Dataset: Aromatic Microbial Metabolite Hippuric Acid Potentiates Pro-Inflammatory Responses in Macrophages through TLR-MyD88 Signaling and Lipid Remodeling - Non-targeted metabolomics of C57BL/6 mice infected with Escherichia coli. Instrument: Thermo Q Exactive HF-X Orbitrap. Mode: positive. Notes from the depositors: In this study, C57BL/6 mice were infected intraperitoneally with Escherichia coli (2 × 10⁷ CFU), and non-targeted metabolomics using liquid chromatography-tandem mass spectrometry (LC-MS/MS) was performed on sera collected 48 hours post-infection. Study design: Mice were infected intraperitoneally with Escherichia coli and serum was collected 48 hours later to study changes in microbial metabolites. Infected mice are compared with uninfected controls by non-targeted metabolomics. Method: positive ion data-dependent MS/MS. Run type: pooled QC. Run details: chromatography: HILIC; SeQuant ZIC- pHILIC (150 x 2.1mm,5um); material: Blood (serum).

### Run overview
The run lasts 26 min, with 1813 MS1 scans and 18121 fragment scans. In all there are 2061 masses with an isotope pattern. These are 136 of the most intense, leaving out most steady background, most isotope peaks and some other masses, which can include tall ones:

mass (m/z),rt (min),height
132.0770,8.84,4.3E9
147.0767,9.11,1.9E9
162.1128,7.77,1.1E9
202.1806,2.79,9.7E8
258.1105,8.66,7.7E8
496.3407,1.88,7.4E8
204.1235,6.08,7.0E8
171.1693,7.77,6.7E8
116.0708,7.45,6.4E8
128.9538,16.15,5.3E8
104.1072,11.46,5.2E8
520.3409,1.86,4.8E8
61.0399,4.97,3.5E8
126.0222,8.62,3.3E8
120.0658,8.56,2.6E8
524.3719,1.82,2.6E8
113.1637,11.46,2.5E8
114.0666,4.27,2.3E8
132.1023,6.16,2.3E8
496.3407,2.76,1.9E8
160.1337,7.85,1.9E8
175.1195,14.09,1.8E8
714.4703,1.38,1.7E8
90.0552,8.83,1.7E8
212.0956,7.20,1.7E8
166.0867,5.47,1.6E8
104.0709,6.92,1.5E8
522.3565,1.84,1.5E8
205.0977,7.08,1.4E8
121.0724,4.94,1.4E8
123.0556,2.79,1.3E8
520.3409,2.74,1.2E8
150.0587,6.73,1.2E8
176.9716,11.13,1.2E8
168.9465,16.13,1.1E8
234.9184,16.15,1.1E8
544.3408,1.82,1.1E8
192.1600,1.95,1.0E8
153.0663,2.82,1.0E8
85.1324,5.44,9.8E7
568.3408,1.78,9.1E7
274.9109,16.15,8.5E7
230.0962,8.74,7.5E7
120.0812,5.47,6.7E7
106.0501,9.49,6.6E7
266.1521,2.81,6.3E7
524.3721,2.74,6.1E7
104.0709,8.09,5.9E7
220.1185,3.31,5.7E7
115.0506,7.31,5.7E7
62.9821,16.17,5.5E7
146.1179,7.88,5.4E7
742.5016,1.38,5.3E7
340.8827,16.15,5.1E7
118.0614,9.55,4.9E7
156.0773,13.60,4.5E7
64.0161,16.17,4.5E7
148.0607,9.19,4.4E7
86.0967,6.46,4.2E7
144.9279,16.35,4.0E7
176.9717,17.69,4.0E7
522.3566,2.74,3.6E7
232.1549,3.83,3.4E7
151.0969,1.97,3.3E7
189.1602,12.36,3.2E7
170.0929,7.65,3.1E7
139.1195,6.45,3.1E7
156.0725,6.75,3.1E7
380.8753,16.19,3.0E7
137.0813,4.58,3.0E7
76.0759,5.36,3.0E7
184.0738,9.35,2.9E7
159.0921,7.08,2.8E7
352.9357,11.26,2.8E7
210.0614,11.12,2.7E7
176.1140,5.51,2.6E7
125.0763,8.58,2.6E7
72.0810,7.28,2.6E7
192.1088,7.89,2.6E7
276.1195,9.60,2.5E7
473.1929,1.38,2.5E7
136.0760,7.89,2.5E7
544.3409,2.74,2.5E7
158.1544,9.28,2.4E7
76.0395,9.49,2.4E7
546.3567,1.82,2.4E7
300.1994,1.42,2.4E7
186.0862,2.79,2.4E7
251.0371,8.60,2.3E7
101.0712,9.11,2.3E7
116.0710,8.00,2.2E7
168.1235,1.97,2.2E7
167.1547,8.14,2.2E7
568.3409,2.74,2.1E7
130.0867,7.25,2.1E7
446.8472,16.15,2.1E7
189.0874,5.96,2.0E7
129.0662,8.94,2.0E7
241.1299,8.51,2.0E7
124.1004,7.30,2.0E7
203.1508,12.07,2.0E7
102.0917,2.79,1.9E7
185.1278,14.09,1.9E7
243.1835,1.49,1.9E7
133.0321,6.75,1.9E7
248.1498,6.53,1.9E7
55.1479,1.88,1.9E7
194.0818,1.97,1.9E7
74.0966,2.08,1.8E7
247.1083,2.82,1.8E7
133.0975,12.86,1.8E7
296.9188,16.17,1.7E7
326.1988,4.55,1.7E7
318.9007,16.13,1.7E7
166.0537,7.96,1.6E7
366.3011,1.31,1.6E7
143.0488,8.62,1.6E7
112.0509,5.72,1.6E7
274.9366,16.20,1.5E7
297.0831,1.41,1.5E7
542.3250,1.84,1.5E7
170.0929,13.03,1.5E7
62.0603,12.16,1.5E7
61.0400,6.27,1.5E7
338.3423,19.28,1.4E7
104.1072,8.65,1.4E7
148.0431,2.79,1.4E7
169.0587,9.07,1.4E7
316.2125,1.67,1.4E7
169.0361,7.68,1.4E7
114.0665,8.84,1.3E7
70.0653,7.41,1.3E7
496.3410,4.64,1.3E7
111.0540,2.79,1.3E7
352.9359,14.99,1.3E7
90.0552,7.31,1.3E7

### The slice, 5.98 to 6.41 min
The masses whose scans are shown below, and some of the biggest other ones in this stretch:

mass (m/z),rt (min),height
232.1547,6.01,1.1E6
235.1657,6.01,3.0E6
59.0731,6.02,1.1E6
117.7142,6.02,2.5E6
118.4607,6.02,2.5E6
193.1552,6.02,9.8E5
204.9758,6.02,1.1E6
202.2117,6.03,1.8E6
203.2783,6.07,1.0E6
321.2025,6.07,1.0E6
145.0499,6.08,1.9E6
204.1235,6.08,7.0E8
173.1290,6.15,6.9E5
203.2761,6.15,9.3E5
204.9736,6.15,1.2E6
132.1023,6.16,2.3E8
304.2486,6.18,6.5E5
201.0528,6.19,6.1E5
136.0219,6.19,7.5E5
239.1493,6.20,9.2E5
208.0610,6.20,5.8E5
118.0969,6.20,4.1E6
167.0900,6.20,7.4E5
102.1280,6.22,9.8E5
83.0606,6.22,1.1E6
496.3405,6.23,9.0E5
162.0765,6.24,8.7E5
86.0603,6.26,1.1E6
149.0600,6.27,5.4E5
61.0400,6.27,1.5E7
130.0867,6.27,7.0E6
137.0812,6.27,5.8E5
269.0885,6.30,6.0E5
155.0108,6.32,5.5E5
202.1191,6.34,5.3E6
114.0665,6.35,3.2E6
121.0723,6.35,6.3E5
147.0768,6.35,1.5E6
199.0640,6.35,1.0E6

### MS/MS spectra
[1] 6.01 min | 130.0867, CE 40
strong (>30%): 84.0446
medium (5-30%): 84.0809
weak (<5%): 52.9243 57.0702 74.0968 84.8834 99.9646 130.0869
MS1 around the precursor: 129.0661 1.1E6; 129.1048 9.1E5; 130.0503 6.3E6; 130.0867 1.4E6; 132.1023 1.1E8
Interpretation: C6H12NO2+; most likely C6H11NO2 as [M+H]+. No structure assigned. Likely class: Carboxylic acids and derivatives.
Ranked candidates for C6H11NO2 [M+H]+:
- Pipecolic acid, O=C(O)C1CCCCN1 0.32
- not listed 0.68
Peak assignments:
- 84.0446 C4H6NO+ loss of C2H6O
- 84.0809 C5H10N+ loss of CH2O2
- 130.0869 precursor

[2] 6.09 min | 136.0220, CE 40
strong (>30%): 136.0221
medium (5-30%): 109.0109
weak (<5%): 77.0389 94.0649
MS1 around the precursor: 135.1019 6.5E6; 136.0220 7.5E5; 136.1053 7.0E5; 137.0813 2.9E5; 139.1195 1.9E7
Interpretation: Ion formula C7H6NS+; adduct and structure open.
Peak assignments:
- 77.0389 C6H5+ loss of CHNS
- 109.0109 C6H5S+ loss of HCN
- 136.0221 precursor

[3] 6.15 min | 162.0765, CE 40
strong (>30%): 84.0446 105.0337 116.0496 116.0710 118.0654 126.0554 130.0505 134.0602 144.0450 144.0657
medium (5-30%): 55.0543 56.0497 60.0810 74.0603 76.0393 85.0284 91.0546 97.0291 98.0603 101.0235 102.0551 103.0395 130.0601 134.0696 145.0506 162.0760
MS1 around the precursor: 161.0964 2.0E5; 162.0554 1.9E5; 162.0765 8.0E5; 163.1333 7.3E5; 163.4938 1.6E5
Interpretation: Ion formula C6H12NO4+; adduct and structure open.
Peak assignments:
- 55.0543 C4H7+ loss of C2H5NO4
- 56.0497 C3H6N+ loss of C3H6O4
- 60.0810 C3H10N+ loss of C3H2O4
- 74.0603 C3H8NO+ loss of C3H4O3
- 76.0393 C2H6NO2+ loss of C4H6O2
- 84.0446 C4H6NO+ loss of C2H6O3
- 85.0284 C4H5O2+ loss of C2H7NO2
- 97.0291 C5H5O2+
- 98.0603 C5H8NO+ loss of CH2O2 + H2O
- 101.0235 C4H5O3+ loss of C2H7NO
- 102.0551 C4H8NO2+ loss of C2H4O2
- 103.0395 C4H7O3+ loss of C2H5NO
- 116.0710 C5H10NO2+ loss of CH2O2
- 126.0554 C6H8NO2+ loss of 2 H2O
- 130.0505 C5H8NO3+ loss of CH4O
- 144.0657 C6H10NO3+ loss of H2O
- 162.0760 precursor

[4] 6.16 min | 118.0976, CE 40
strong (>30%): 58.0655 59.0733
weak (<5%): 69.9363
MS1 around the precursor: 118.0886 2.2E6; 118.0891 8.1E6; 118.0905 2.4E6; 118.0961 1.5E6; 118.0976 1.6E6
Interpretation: Tentative composition C4H12N3O+. The spectrum may be mixed.
Ranked candidates for C4H12N3O [M]+:
- (carbamoylamino)-trimethylazanium, C[N+](C)(C)NC(N)=O 0.22
- not listed 0.78
Peak assignments:
- 58.0655 C3H8N+ loss of CH4N2O

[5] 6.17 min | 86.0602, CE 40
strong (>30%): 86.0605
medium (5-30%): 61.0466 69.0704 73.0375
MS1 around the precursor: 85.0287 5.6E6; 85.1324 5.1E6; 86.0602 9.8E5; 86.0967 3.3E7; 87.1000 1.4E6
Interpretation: Tentative composition C4H8NO+. The spectrum may be mixed.

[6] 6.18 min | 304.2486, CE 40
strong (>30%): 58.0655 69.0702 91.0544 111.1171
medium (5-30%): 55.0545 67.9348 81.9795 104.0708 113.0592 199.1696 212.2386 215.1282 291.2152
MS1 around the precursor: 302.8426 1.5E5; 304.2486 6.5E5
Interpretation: Ion formula C16H34NO4+; adduct and structure open.
Peak assignments:
- 55.0545 C4H7+
- 69.0702 C5H9+
- 91.0544 C7H7+
- 111.1171 C8H15+ loss of C8H19NO4
- 113.0592 C6H9O2+
- 199.1696 C12H23O2+ loss of C4H11NO2
- 212.2386 C14H30N+ loss of C2H4O4

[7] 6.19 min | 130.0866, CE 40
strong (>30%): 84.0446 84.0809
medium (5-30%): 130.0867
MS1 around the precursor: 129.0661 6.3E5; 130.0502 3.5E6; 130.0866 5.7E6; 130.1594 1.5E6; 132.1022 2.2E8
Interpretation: C6H12NO2+; most likely C6H11NO2 as [M+H]+. No structure assigned. Likely class: Carboxylic acids and derivatives.
Ranked candidates for C6H11NO2 [M+H]+:
- Pipecolic acid, O=C(O)C1CCCCN1 0.50
- not listed 0.50
Peak assignments:
- 84.0446 C4H6NO+ loss of C2H6O
- 84.0809 C5H10N+ loss of CH2O2
- 130.0867 precursor

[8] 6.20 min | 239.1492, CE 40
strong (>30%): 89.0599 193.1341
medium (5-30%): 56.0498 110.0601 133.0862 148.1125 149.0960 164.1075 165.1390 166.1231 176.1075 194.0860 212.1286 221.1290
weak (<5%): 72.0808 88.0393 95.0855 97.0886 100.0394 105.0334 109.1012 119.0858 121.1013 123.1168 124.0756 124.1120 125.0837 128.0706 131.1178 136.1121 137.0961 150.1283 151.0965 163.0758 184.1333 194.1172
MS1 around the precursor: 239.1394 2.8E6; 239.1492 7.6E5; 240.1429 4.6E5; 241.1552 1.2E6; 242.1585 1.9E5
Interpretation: Tentative composition C10H23O6+. The spectrum may be mixed.

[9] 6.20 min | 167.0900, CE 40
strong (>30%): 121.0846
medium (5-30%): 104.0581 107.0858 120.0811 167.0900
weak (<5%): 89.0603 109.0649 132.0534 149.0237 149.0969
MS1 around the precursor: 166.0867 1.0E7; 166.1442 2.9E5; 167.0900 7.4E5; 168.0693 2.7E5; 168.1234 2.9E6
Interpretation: Ion formula C9H12NO2+; adduct and structure open. The selected precursor is its M+1 isotope peak.

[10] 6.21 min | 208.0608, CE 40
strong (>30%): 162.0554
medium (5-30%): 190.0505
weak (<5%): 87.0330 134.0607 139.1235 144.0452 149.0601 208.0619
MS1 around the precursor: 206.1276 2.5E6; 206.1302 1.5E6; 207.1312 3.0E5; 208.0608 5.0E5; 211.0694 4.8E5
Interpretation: C10H10NO4+; most likely C10H9NO4 as [M+H]+. No structure assigned.
Ranked candidates for C10H9NO4 [M+H]+:
- 2-(6-hydroxy-2-oxo-1,3-dihydroindol-3-yl)acetic acid, O=C(O)CC1C(=O)Nc2cc(O)ccc21 0.08
- 2-(7-hydroxy-2-oxo-1,3-dihydroindol-3-yl)acetic acid, O=C(O)CC1C(=O)Nc2c(O)cccc21 0.07
- 2-(5-hydroxy-2-oxo-1,3-dihydroindol-3-yl)acetic acid, O=C(O)CC1C(=O)Nc2ccc(O)cc21 (in silico) 0.05
- not listed 0.80
Peak assignments:
- 144.0452 C9H6NO+ loss of CH2O2 + H2O
- 149.0601 C9H9O2+ loss of CHNO2
- 162.0554 C9H8NO2+ loss of CH2O2
- 190.0505 C10H8NO3+ loss of H2O
- 208.0619 precursor

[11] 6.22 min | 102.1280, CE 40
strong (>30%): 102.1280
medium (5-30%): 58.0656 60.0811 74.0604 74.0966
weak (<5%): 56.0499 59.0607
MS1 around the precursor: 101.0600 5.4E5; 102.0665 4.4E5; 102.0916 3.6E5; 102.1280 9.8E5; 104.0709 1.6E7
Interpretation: C6H16N+; most likely C6H15N as [M+H]+. No structure assigned. Likely class: Organonitrogen compounds. The spectrum may be mixed.
Ranked candidates:
- Dipropylamine, CCCNCCC as [M+H]+ 0.21
- trimethyl(propyl)azanium, CCC[N+](C)(C)C as [M]+ 0.04
- not listed 0.75
Peak assignments:
- 58.0656 C3H8N+ loss of C3H8
- 60.0811 C3H10N+ loss of C3H6
- 74.0966 C4H12N+ loss of C2H4
- 102.1280 precursor

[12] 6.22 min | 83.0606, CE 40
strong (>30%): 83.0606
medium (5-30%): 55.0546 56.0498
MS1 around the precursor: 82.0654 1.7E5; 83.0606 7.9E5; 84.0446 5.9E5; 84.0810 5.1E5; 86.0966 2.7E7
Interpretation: Ion formula C4H7N2+; adduct and structure open. May be an in-source fragment.

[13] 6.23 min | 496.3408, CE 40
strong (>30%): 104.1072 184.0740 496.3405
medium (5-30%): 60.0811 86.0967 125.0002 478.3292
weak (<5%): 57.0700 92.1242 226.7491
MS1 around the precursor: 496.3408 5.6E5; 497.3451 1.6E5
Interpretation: LPC 16:0, C24H50NO7P, [M+H]+; lysophosphatidylcholine by its class-specific fragments.
Peak assignments:
- 60.0811 C3H10N+
- 86.0967 C5H12N+
- 104.1072 C5H14NO+
- 125.0002 C2H6O4P+
- 184.0740 C5H15NO4P+
- 478.3292 C24H49NO6P+ loss of H2O
- 496.3405 precursor

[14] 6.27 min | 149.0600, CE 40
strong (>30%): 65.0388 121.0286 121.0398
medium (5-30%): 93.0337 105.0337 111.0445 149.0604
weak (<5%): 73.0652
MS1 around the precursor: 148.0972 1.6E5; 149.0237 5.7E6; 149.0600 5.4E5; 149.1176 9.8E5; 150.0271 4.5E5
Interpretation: Ion formula C9H9O2+; adduct and structure open.
Ranked candidates for C9H10O3 [M+H-H2O]+:
- Ethyl salicylate, CCOC(=O)c1ccccc1O 0.20
- 2-Ethoxybenzoic acid, CCOc1ccccc1C(=O)O 0.03
- not listed 0.77
Peak assignments:
- 65.0388 C5H5+ loss of C4H4O2
- 93.0337 C6H5O+ loss of C3H4O
- 105.0337 C7H5O+ loss of C2H4O
- 111.0445 C6H7O2+ loss of C3H2
- 121.0286 C7H5O2+ loss of C2H4
- 149.0604 precursor

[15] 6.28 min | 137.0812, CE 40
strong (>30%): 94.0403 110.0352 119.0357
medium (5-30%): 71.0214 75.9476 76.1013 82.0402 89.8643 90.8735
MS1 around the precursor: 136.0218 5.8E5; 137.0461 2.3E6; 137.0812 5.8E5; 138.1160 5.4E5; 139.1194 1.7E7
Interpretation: Tentative composition C5H13O4+. The spectrum may be mixed.

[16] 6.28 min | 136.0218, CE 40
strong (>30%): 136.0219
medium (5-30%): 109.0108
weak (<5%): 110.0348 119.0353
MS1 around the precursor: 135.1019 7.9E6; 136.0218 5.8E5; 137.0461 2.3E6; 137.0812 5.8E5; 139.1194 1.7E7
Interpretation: Ion formula C7H6NS+; adduct and structure open.
Peak assignments:
- 109.0108 C6H5S+ loss of HCN
- 136.0219 precursor

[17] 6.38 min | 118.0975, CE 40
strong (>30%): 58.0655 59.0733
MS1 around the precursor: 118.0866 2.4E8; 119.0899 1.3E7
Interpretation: Tentative composition C4H12N3O+. The spectrum may be mixed.
Peak assignments:
- 58.0655 C3H8N+ loss of CH4N2O

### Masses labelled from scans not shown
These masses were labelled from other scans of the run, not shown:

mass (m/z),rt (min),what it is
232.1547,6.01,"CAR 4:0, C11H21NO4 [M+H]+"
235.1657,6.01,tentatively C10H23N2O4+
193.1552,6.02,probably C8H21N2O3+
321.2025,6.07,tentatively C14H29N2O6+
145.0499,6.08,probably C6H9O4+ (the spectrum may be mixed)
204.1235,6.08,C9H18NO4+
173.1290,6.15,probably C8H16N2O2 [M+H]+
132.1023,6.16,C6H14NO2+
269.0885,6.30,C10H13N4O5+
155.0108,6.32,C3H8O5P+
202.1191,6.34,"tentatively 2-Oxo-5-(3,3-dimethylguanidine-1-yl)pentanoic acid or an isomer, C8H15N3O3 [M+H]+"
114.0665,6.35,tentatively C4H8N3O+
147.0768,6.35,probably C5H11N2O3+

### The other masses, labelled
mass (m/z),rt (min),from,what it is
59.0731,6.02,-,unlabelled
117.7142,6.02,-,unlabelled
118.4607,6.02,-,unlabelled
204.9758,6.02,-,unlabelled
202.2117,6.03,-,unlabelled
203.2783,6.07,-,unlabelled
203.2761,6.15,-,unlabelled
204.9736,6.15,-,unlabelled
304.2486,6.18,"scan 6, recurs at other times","C16H34NO4+ (perhaps background, or a peak's tail)"
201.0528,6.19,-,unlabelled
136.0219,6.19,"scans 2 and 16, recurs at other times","C7H6NS+ (perhaps background, or a peak's tail)"
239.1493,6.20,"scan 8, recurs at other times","tentatively C10H23O6+ (the spectrum may be mixed) (perhaps background, or a peak's tail)"
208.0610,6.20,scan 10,probably C10H9NO4 [M+H]+
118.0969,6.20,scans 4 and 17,tentatively C4H12N3O+ (the spectrum may be mixed)
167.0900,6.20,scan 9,perhaps an isotope peak of C9H12NO2+
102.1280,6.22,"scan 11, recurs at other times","probably C6H15N [M+H]+ (the spectrum may be mixed) (perhaps background, or a peak's tail)"
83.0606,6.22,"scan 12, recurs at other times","probably C4H7N2+ (perhaps background, or a peak's tail)"
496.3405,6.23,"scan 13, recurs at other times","LPC 16:0, C24H50NO7P [M+H]+ (perhaps background, or a peak's tail)"
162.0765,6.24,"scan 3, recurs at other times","C6H12NO4+ (perhaps background, or a peak's tail)"
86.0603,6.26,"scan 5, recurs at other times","tentatively C4H8NO+ (the spectrum may be mixed) (perhaps background, or a peak's tail)"
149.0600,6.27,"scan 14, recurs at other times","C9H9O2+ (perhaps background, or a peak's tail)"
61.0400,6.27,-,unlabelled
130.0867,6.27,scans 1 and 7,probably C6H11NO2 [M+H]+
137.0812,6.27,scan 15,tentatively C5H13O4+ (the spectrum may be mixed)
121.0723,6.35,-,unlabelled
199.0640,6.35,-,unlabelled